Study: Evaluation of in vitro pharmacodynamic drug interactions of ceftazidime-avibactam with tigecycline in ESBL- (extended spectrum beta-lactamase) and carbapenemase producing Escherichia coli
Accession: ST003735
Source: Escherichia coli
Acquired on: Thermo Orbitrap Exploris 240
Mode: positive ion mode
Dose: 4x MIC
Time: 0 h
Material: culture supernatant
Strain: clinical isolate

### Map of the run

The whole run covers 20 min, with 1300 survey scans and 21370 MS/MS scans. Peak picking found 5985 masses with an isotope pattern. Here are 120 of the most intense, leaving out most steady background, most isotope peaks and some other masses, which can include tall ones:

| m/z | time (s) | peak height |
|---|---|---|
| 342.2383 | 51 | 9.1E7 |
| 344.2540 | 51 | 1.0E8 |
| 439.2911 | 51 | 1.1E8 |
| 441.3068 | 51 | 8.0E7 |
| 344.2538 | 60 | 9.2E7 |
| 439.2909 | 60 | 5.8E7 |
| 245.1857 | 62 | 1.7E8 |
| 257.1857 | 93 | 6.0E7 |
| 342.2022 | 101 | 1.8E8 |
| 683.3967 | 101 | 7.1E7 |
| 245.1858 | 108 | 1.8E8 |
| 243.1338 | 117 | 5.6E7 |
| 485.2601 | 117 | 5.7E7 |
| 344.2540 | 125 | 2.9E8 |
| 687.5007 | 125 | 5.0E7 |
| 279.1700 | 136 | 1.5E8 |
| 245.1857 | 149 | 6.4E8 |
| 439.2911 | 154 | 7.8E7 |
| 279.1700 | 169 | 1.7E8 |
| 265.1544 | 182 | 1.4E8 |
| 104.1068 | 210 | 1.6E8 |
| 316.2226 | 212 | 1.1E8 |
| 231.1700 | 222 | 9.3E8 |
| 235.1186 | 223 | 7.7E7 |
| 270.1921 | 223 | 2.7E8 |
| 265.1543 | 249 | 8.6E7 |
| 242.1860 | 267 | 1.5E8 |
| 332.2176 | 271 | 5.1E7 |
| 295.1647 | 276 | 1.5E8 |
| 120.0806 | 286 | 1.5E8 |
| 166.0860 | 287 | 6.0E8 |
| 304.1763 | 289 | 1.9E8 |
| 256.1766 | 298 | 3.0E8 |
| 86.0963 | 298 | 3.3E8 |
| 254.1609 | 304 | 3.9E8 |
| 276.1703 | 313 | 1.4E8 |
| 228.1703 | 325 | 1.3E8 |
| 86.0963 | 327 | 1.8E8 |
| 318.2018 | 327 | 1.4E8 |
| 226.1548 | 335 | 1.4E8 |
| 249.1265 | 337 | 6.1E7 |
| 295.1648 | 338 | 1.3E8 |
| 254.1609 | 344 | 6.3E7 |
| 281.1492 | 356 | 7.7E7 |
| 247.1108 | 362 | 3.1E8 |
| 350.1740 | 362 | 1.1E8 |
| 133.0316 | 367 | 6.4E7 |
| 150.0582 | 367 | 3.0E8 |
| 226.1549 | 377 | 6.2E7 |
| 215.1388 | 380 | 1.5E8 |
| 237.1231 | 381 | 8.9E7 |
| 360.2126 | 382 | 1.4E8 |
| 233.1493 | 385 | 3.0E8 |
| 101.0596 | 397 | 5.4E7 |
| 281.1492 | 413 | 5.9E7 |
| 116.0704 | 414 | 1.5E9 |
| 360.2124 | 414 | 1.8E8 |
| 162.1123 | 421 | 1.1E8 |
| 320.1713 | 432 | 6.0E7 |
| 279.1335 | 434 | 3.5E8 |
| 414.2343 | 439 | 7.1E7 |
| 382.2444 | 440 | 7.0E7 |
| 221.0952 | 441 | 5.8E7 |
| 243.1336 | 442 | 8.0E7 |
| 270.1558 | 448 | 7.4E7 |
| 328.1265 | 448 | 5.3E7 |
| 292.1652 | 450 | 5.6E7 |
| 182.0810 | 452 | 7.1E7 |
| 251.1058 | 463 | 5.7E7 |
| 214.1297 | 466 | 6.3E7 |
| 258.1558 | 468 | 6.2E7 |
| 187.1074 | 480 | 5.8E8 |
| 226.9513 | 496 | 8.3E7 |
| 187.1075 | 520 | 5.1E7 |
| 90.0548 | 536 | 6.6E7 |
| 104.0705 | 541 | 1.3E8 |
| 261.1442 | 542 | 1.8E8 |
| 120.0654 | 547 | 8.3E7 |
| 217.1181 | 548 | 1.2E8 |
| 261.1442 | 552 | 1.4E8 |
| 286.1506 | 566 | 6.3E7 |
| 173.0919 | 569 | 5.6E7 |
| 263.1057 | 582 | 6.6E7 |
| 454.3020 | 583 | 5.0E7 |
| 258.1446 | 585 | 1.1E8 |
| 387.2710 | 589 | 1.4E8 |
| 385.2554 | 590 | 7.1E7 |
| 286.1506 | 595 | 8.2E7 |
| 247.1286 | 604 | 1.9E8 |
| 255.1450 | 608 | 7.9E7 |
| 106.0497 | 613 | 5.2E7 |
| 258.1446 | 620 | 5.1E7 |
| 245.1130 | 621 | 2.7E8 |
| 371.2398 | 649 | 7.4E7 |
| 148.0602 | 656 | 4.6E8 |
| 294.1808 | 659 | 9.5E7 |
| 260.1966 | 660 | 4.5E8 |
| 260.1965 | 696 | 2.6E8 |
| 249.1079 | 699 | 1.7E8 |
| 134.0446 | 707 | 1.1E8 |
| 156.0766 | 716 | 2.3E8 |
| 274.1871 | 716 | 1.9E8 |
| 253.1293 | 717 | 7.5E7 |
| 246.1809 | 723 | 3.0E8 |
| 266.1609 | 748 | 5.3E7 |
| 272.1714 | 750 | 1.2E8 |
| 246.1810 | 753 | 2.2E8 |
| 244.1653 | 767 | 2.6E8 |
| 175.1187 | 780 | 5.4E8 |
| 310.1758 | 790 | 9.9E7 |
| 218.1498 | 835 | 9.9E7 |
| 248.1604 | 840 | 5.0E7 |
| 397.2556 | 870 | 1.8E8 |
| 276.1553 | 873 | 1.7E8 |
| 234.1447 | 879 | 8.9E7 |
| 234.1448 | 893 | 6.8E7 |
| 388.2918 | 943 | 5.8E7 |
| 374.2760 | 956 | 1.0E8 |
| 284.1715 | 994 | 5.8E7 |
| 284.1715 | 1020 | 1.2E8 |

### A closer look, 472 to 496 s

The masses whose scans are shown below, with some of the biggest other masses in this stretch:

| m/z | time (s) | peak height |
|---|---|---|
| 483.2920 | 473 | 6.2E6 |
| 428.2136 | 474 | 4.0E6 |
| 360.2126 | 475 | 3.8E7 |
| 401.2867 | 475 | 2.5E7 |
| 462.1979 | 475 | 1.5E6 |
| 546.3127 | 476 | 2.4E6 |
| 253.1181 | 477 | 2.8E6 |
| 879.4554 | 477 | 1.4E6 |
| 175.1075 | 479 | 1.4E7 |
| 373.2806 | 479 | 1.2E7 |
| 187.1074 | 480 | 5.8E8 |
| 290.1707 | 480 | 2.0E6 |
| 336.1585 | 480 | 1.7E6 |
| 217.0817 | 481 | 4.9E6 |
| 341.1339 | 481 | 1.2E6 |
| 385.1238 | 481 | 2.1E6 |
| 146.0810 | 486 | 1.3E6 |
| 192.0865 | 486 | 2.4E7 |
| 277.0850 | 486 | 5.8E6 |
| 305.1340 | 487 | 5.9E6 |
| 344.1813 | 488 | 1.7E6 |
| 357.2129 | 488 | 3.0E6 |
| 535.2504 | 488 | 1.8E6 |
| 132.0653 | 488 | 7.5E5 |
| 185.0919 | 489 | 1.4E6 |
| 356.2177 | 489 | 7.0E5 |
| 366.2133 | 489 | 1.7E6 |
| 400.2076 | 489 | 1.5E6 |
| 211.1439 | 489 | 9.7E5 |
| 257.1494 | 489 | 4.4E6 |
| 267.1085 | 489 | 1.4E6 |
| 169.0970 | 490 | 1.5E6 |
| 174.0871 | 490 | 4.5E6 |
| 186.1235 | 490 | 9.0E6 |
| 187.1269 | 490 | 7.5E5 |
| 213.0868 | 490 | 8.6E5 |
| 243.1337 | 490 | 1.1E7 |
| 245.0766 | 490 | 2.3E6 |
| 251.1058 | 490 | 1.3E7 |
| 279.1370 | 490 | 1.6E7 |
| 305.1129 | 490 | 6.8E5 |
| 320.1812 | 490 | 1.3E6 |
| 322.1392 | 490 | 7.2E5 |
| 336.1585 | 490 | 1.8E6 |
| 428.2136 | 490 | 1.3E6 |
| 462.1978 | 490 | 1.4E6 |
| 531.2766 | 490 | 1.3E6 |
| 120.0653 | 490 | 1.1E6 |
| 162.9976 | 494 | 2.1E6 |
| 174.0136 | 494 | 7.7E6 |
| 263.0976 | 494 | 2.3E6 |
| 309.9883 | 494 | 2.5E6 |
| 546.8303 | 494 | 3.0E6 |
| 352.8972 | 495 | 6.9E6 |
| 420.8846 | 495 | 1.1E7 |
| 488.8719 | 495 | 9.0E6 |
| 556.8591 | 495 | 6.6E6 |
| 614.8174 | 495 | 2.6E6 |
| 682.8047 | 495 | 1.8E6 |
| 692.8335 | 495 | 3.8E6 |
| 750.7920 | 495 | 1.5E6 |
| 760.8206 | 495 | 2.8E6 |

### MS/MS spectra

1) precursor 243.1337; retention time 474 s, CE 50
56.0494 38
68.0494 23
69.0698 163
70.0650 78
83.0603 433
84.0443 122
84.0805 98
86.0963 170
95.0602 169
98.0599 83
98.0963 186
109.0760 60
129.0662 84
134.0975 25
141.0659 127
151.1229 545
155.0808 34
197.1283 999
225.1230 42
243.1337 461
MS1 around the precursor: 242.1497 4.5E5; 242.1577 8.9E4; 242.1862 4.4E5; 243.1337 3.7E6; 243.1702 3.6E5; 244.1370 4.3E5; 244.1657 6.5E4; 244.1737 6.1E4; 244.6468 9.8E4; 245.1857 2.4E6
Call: The ion is C11H19N2O4+. Likely class: Carboxylic acids and derivatives. May be an in-source fragment.
Peaks:
  243.1337 C11H19N2O4+ (precursor)
  225.1230 C11H17N2O3+ (loss of H2O)
  197.1283 C10H17N2O2+ (loss of CH2O2)
  151.1229 C9H15N2+ (loss of C2H4O4)
  141.0659 C6H9N2O2+
  129.0662 C5H9N2O2+
  109.0760 C6H9N2+
  98.0963 C6H12N+
  98.0599 C5H8NO+
  95.0602 C5H7N2+
  86.0963 C5H12N+
  84.0805 C5H10N+
  84.0443 C4H6NO+
  83.0603 C4H7N2+
  70.0650 C4H8N+
  69.0698 C5H9+

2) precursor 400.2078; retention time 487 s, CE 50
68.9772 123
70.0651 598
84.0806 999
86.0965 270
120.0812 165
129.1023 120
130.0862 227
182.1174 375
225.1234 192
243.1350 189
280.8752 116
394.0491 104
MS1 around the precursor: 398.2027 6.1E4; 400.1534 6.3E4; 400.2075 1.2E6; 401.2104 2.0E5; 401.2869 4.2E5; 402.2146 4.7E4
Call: Tentative composition C18H30N3O7+. This ion alone may not settle the call.
Peaks:
  225.1234 C11H17N2O3+
  182.1174 C10H16NO2+
  130.0862 C6H12NO2+
  129.1023 C6H13N2O+
  120.0812 C8H10N+
  86.0965 C5H12N+
  84.0806 C5H10N+
  70.0651 C4H8N+

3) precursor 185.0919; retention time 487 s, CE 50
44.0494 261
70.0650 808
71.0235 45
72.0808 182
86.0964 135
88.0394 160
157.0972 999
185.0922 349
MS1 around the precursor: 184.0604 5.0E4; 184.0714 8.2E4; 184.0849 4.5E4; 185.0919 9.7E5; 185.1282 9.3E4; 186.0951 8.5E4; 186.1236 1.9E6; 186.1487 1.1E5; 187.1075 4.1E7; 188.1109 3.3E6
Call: C8H13N2O3+; most likely C8H12N2O3 as [M+H]+. No structure assigned.
Peaks:
  185.0922 C8H13N2O3+ (precursor)
  157.0972 C7H13N2O2+ (loss of CO)
  88.0394 C3H6NO2+ (loss of C5H7NO)
  86.0964 C5H12N+ (loss of C3HNO3)
  72.0808 C4H10N+
  71.0235 C2H3N2O+
  70.0650 C4H8N+
  44.0494 C2H6N+

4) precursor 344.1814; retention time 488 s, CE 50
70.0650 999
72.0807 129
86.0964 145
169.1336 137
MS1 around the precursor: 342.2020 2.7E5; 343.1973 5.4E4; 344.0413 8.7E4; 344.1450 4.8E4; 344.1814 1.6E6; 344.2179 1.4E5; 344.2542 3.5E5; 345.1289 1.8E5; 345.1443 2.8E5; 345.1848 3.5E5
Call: [M+H]+ of C15H25N3O6; probably Pro-Val-Glu, CC(C)C(NC(=O)C1CCCN1)C(=O)NC(CCC(=O)O)C(=O)O or a near isomer.
Peaks:
  169.1336 C9H17N2O+
  86.0964 C5H12N+
  72.0807 C4H10N+
  70.0650 C4H8N+

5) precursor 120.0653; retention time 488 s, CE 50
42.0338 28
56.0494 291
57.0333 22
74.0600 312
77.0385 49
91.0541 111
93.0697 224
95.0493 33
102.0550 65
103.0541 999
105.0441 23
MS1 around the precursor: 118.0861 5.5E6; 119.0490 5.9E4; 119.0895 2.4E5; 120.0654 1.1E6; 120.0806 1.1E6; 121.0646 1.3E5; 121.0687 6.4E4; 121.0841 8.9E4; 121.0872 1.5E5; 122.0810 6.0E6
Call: The ion is C4H10NO3+. The spectrum may be mixed.

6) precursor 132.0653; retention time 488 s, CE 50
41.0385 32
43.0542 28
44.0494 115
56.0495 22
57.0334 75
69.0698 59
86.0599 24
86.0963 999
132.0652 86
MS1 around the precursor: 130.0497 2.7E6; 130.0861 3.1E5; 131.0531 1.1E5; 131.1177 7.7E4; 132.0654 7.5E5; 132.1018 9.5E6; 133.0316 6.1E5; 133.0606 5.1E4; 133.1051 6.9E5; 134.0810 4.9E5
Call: The ion is C5H10NO3+. Some main peaks are unassigned, so the spectrum may be mixed. The spectrum may be mixed.

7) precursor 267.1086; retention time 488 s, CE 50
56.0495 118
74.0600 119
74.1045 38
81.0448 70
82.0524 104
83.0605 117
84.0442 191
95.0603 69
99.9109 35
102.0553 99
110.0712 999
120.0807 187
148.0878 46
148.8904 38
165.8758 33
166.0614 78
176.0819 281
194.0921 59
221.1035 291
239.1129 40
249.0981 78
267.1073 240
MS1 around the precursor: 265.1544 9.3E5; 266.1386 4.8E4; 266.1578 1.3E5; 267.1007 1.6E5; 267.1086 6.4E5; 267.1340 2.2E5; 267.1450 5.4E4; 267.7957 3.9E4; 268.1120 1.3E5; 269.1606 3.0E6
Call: The ion is C11H15N4O4+. Likely class: Carboxylic acids and derivatives.
Peaks:
  267.1073 C11H15N4O4+ (precursor)
  249.0981 C11H13N4O3+ (loss of H2O)
  221.1035 C10H13N4O2+ (loss of CH2O2)
  194.0921 C9H12N3O2+ (loss of C2H3NO2)
  176.0819 C9H10N3O+ (loss of C2H5NO3)
  166.0614 C7H8N3O2+
  120.0807 C8H10N+
  110.0712 C5H8N3+
  102.0553 C4H8NO2+
  95.0603 C5H7N2+
  84.0442 C4H6NO+
  83.0605 C4H7N2+
  81.0448 C4H5N2+
  74.0600 C3H8NO+
  56.0495 C3H6N+
Candidates, with the chance of each:
  O=C1CCC(C(=O)NC(Cc2cnc[nH]2)C(=O)O)N1 as [M+H]+, p=21%
  gamma-Glu-His, NC(CCC(=O)NC(Cc1cnc[nH]1)C(=O)O)C(=O)O as [M+H-H2O]+, p=7%
  none of these, p=72%

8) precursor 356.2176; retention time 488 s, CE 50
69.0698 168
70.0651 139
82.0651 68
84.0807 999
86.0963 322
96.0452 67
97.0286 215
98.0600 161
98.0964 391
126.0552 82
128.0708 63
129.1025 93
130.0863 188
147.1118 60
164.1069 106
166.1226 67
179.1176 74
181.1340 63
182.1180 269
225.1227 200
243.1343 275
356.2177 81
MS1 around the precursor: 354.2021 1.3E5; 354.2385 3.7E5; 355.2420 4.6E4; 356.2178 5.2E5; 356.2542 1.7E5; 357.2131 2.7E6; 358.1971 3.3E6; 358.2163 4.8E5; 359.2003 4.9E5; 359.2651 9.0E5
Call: C17H30N3O5+; most likely C17H29N3O5 as [M+H]+. No structure assigned. Likely class: Carboxylic acids and derivatives.
Peaks:
  356.2177 C17H30N3O5+ (precursor)
  243.1343 C11H19N2O4+
  225.1227 C11H17N2O3+
  182.1180 C10H16NO2+
  181.1340 C10H17N2O+
  179.1176 C10H15N2O+
  166.1226 C10H16NO+
  164.1069 C10H14NO+
  147.1118 C6H15N2O2+
  130.0863 C6H12NO2+
  129.1025 C6H13N2O+
  128.0708 C6H10NO2+
  126.0552 C6H8NO2+
  98.0964 C6H12N+
  98.0600 C5H8NO+
  97.0286 C5H5O2+
  96.0452 C5H6NO+
  86.0963 C5H12N+
  84.0807 C5H10N+
  82.0651 C5H8N+
  70.0651 C4H8N+
  69.0698 C5H9+

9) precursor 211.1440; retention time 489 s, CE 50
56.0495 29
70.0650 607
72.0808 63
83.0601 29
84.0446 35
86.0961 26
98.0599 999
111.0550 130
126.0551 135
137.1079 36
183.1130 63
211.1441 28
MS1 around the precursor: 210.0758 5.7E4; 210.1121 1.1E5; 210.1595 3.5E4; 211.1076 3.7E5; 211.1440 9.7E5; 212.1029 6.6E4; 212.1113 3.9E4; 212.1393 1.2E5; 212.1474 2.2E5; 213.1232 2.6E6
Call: The ion is C11H19N2O2+. Likely class: Carboxylic acids and derivatives.
Peaks:
  211.1441 C11H19N2O2+ (precursor)
  183.1130 C9H15N2O2+ (loss of C2H4)
  126.0551 C6H8NO2+ (loss of C5H11N)
  111.0550 C5H7N2O+
  98.0599 C5H8NO+
  72.0808 C4H10N+
  70.0650 C4H8N+

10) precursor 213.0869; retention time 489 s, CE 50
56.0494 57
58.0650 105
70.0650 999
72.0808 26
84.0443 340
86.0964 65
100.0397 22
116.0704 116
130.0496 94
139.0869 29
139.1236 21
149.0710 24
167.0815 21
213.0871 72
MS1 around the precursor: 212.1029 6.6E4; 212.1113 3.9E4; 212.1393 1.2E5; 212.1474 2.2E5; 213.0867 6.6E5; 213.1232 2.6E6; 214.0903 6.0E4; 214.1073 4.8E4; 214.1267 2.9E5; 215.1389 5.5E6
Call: The ion is C9H13N2O4+. Likely class: Carboxylic acids and derivatives. May be an in-source fragment.
Peaks:
  213.0871 C9H13N2O4+ (precursor)
  130.0496 C5H8NO3+ (loss of C4H5NO)
  116.0704 C5H10NO2+ (loss of C4H3NO2)
  84.0443 C4H6NO+
  70.0650 C4H8N+
  58.0650 C3H8N+
  56.0494 C3H6N+

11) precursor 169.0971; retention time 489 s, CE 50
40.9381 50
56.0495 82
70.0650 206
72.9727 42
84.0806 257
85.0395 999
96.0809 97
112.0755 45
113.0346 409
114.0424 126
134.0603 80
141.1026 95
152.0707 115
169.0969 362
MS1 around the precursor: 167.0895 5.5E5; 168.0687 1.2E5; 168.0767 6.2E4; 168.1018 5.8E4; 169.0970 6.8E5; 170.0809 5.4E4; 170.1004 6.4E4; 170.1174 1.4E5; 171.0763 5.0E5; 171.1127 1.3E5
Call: The ion is C8H13N2O2+.
Peaks:
  169.0969 C8H13N2O2+ (precursor)
  152.0707 C8H10NO2+ (loss of NH3)
  141.1026 C7H13N2O+ (loss of CO)
  134.0603 C8H8NO+ (loss of H2O + NH3)
  113.0346 C4H5N2O2+ (loss of C4H8)
  112.0755 C6H10NO+ (loss of C2H3NO)
  96.0809 C6H10N+ (loss of C2H3NO2)
  85.0395 C3H5N2O+ (loss of C5H8O)
  84.0806 C5H10N+ (loss of C3H3NO2)
  70.0650 C4H8N+ (loss of C4H5NO2)
  56.0495 C3H6N+

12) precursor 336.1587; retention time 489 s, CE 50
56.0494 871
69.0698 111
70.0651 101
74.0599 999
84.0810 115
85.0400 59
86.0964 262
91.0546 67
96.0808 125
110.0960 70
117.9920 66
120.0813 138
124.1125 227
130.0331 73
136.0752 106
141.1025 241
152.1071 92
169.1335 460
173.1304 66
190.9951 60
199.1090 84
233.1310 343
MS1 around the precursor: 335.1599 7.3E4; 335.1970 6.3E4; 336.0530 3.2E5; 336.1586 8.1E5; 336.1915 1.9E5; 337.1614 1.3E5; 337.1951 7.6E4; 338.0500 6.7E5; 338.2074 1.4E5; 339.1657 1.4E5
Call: C13H26N3O5S+; most likely C13H25N3O5S as [M+H]+. No structure assigned. Likely class: Polypeptides.
Peaks:
  233.1310 C10H21N2O2S+
  169.1335 C9H17N2O+
  152.1071 C9H14NO+
  141.1025 C7H13N2O+
  136.0752 C8H10NO+
  124.1125 C8H14N+
  120.0813 C8H10N+
  110.0960 C7H12N+
  96.0808 C6H10N+
  91.0546 C7H7+
  86.0964 C5H12N+
  85.0400 C3H5N2O+
  84.0810 C5H10N+
  74.0599 C3H8NO+
  70.0651 C4H8N+
  69.0698 C5H9+
  56.0494 C3H6N+

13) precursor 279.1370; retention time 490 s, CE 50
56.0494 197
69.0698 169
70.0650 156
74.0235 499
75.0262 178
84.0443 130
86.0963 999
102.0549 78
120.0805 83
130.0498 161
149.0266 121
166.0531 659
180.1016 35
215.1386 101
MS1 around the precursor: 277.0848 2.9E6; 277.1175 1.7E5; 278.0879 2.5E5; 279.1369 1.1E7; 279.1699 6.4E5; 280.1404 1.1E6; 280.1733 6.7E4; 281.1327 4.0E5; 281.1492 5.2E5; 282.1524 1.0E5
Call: C11H23N2O4S+; most likely C11H22N2O4S as [M+H]+. No structure assigned. Likely class: Carboxylic acids and derivatives.
Peaks:
  215.1386 C10H19N2O3+ (loss of CH4OS)
  166.0531 C5H12NO3S+
  149.0266 C5H9O3S+
  130.0498 C5H8NO3+
  120.0805 C8H10N+
  102.0549 C4H8NO2+
  86.0963 C5H12N+
  84.0443 C4H6NO+
  74.0235 C2H4NO2+
  70.0650 C4H8N+
  69.0698 C5H9+
  56.0494 C3H6N+
Candidates for C11H22N2O4S [M+H]+, with the chance of each:
  Ile-Met(O), CCC(C)C(N)C(=O)NC(CC[S+](C)[O-])C(=O)O, p=32%
  CC(C)CC(N)C(=O)NC(CCS(C)=O)C(=O)O, p=9%
  none of these, p=59%

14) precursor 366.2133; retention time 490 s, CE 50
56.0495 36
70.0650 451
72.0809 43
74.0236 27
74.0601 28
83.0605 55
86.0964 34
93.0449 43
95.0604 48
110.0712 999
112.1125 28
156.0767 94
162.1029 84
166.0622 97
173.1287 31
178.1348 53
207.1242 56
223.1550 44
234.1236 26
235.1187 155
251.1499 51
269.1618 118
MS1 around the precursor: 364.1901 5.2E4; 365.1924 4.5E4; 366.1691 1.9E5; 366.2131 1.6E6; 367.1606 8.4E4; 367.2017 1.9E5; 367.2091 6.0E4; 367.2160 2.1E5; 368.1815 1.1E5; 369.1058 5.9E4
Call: C17H28N5O4+; most likely C17H27N5O4 as [M+H]+. No structure assigned. Likely class: Carboxylic acids and derivatives.
Peaks:
  269.1618 C14H23NO4+•
  251.1499 C12H19N4O2+
  235.1187 C11H15N4O2+
  223.1550 C11H19N4O+
  207.1242 C10H15N4O+
  162.1029 C9H12N3+
  156.0767 C6H10N3O2+
  110.0712 C5H8N3+
  95.0604 C5H7N2+
  93.0449 C5H5N2+
  83.0605 C4H7N2+
  72.0809 C4H10N+
  70.0650 C4H8N+
Candidates for C17H27N5O4 [M+H]+, with the chance of each:
  CC(C)CC(NC(=O)C(Cc1cnc[nH]1)NC(=O)C1CCCN1)C(=O)O, p=29%
  CCC(C)C(NC(=O)C(Cc1cnc[nH]1)NC(=O)C1CCCN1)C(=O)O, p=14%
  none of these, p=57%

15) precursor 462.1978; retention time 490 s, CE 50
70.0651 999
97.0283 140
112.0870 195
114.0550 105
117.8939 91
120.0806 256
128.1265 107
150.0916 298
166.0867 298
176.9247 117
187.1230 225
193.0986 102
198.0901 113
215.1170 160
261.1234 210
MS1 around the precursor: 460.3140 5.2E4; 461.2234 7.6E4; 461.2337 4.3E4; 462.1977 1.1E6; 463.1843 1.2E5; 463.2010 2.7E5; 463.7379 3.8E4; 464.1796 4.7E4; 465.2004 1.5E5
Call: By mass alone: 150.0916 C9H12NO+, 120.0806 C8H10N+, 114.0550 C5H8NO2+, 112.0870 C5H10N3+, 97.0283 C5H5O2+, 70.0651 C4H8N+. Formula: undetermined. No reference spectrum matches.

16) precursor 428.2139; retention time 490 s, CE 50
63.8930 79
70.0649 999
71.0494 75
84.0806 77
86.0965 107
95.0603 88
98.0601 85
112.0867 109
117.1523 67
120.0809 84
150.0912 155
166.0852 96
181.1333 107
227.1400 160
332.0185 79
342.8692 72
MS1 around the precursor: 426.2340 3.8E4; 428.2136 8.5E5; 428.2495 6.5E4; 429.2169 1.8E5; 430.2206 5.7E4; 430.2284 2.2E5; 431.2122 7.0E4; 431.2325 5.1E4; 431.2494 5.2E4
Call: By mass alone: 150.0912 C9H12NO+, 120.0809 C8H10N+, 112.0867 C5H10N3+, 98.0601 C5H8NO+, 95.0603 C5H7N2+, 86.0965 C5H12N+, 84.0806 C5H10N+, 71.0494 C4H7O+, 70.0649 C4H8N+. Candidate ion formulas, none certain: C18H30N5O7+, score 0.40. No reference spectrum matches.

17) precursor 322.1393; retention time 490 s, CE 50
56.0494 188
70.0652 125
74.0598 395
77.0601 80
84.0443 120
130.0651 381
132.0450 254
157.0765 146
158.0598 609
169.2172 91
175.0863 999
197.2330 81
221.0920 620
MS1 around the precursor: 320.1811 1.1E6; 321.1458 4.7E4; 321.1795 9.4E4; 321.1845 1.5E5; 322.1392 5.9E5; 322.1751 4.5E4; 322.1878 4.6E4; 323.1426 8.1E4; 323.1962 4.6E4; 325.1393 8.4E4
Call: C15H20N3O5+; most likely C15H19N3O5 as [M+H]+. No structure assigned. Likely class: Carboxylic acids and derivatives.
Peaks:
  221.0920 C11H13N2O3+
  175.0863 C10H11N2O+
  158.0598 C10H8NO+
  157.0765 C10H9N2+
  132.0450 C8H6NO+
  130.0651 C9H8N+
  84.0443 C4H6NO+
  77.0601 C3H9O2+
  74.0598 C3H8NO+
  70.0652 C4H8N+
  56.0494 C3H6N+
Candidates for C15H19N3O5 [M+H]+, with the chance of each:
  CC(O)C(N)C(=O)NC(CC1C(=O)Nc2ccccc21)C(=O)O (in silico), p=11%
  CC(O)C(NC(=O)C(N)CC1C(=O)Nc2ccccc21)C(=O)O (in silico), p=8%
  none of these, p=81%

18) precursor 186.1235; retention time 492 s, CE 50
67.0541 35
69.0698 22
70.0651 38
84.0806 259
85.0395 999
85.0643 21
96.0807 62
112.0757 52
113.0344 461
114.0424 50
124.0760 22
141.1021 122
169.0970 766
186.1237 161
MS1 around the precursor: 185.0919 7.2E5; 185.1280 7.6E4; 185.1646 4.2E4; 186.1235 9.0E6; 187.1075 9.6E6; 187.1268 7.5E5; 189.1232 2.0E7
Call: The ion is C8H16N3O2+. Likely class: Carboxylic acids and derivatives.
Peaks:
  186.1237 C8H16N3O2+ (precursor)
  169.0970 C8H13N2O2+ (loss of NH3)
  141.1021 C7H13N2O+ (loss of CH3NO)
  113.0344 C4H5N2O2+ (loss of C4H11N)
  112.0757 C6H10NO+ (loss of C2H6N2O)
  96.0807 C6H10N+ (loss of C2H6N2O2)
  85.0395 C3H5N2O+
  84.0806 C5H10N+
Candidates for C8H15N3O2 [M+H]+, with the chance of each:
  NCCCCC1NC(=O)CNC1=O, p=34%
  none of these, p=66%

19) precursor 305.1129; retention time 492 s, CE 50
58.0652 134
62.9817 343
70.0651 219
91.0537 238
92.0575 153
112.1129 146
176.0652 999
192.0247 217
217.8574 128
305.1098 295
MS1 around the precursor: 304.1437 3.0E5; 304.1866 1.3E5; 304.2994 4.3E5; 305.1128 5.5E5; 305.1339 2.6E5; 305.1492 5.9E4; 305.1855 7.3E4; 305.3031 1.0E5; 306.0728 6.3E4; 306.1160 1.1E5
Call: The ion is C15H17N2O5+. A better scan would help confirm this. Some main peaks are unassigned, so the spectrum may be mixed.

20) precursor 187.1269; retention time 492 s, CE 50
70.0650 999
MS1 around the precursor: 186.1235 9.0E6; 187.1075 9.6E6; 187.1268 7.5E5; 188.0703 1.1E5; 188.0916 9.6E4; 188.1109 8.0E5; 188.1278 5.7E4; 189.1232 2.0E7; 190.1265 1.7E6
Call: C8H16N3O2+; most likely C8H15N3O2 as [M+H]+. No structure assigned. What was isolated is the M+1 isotope of that ion. The spectrum may be mixed.

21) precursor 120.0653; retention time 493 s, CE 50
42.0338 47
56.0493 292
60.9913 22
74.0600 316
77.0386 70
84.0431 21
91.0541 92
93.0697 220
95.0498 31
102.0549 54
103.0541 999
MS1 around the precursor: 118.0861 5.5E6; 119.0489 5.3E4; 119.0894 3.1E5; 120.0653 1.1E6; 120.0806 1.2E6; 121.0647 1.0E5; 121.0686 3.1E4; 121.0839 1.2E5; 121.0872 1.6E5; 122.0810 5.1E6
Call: The ion is C4H10NO3+. The spectrum may be mixed.

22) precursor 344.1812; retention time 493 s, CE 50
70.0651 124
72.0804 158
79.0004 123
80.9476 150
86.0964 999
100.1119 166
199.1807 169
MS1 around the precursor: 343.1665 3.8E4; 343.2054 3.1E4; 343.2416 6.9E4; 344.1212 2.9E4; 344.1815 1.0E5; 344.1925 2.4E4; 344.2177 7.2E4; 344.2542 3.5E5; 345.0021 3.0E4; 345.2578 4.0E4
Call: [M+H]+ of C15H25N3O6; a weak lead is Pro-Val-Glu, CC(C)C(NC(=O)C1CCCN1)C(=O)NC(CCC(=O)O)C(=O)O or something close to it. A better scan would help confirm this. The spectrum may be mixed.
Peaks:
  199.1807 C11H23N2O+
  100.1119 C6H14N+
  86.0964 C5H12N+
  72.0804 C4H10N+
  70.0651 C4H8N+

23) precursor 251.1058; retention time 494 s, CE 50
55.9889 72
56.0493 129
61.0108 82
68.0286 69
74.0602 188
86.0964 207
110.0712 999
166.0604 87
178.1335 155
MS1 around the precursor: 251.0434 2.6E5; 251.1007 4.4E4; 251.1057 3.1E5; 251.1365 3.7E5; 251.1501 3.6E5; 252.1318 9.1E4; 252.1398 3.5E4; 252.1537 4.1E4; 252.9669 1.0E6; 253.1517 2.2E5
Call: Tentative composition C9H19N2O4S+. The spectrum may be mixed.

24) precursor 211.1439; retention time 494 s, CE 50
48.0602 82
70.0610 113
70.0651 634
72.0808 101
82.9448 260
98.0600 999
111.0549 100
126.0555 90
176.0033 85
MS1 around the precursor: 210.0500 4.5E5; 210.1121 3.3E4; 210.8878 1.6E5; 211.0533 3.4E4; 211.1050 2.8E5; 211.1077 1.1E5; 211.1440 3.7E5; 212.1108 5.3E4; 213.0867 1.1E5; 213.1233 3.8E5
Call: [M+H]+ of C11H18N2O2; a weak lead is Cyclo(proline-leucine), CC(C)CC1NC(=O)C2CCCN2C1=O or something close to it. Likely class: Carboxylic acids and derivatives. The spectrum may be mixed.
Peaks:
  126.0555 C6H8NO2+ (loss of C5H11N)
  111.0549 C5H7N2O+
  98.0600 C5H8NO+
  72.0808 C4H10N+
  70.0651 C4H8N+

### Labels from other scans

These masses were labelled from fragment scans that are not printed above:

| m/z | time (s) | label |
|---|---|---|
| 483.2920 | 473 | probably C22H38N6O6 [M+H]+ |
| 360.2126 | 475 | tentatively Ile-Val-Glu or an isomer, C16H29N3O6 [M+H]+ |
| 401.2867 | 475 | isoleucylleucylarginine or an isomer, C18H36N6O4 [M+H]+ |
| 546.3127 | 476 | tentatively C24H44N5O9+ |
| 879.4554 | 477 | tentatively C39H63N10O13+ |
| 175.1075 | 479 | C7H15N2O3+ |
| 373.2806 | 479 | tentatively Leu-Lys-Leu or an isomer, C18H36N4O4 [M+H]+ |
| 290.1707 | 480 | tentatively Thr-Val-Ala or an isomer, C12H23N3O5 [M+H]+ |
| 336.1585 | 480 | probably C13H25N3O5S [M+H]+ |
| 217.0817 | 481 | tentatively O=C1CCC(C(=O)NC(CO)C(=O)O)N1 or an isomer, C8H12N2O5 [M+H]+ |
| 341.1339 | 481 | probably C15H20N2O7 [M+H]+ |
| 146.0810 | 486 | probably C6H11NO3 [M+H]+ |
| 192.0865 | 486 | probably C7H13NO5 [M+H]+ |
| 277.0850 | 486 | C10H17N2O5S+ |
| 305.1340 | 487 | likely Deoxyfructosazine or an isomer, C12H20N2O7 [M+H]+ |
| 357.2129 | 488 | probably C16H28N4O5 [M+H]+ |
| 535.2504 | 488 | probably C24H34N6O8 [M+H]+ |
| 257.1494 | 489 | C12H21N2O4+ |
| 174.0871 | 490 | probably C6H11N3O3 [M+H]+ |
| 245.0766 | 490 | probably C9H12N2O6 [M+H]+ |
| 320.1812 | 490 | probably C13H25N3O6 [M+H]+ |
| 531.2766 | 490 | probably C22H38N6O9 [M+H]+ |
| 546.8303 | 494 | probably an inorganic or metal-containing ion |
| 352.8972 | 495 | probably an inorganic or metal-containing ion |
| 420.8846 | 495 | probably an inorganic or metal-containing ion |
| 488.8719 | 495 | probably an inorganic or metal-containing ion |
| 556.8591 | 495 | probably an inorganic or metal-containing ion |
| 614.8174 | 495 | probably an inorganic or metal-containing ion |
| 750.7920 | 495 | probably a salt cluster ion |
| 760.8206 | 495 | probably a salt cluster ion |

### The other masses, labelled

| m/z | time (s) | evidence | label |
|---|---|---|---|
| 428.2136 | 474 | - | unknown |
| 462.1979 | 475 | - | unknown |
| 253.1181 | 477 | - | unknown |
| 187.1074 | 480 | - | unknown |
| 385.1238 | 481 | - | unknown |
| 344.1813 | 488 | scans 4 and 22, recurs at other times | likely Pro-Val-Glu or an isomer, C15H25N3O6 [M+H]+ (perhaps background, or a peak's tail) |
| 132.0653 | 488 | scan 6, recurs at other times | probably C5H10NO3+ (the spectrum may be mixed) (perhaps background, or a peak's tail) |
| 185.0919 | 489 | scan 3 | probably C8H12N2O3 [M+H]+ |
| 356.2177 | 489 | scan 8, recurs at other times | probably C17H29N3O5 [M+H]+ (perhaps background, or a peak's tail) |
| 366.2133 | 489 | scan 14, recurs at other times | probably C17H27N5O4 [M+H]+ (perhaps background, or a peak's tail) |
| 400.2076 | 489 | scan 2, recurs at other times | tentatively C18H30N3O7+ (perhaps background, or a peak's tail) |
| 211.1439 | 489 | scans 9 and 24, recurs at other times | tentatively Cyclo(proline-leucine) or an isomer, C11H18N2O2 [M+H]+ (the spectrum may be mixed) (perhaps background, or a peak's tail) |
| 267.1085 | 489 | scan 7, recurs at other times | C11H15N4O4+ (perhaps background, or a peak's tail) |
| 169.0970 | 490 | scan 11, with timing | C8H13N2O2+, probably an in-source fragment of the molecule that gives 186.1235 (C8H16N3O2+) |
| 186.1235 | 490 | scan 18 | C8H16N3O2+ |
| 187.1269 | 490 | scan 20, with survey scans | probably an isotope peak of 186.1235 |
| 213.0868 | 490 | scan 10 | C9H13N2O4+ |
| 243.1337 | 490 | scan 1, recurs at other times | C11H19N2O4+ (perhaps background, or a peak's tail) |
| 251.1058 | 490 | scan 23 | tentatively C9H19N2O4S+ (the spectrum may be mixed) |
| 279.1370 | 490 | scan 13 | probably C11H22N2O4S [M+H]+ |
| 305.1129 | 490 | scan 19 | probably C15H17N2O5+ (the spectrum may be mixed) |
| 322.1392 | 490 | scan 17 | probably C15H19N3O5 [M+H]+ |
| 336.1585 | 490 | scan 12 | probably C13H25N3O5S [M+H]+ |
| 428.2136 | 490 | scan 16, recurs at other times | unknown (perhaps background, or a peak's tail) |
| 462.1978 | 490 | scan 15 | unknown |
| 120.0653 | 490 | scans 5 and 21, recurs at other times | probably C4H10NO3+ (the spectrum may be mixed) (perhaps background, or a peak's tail) |
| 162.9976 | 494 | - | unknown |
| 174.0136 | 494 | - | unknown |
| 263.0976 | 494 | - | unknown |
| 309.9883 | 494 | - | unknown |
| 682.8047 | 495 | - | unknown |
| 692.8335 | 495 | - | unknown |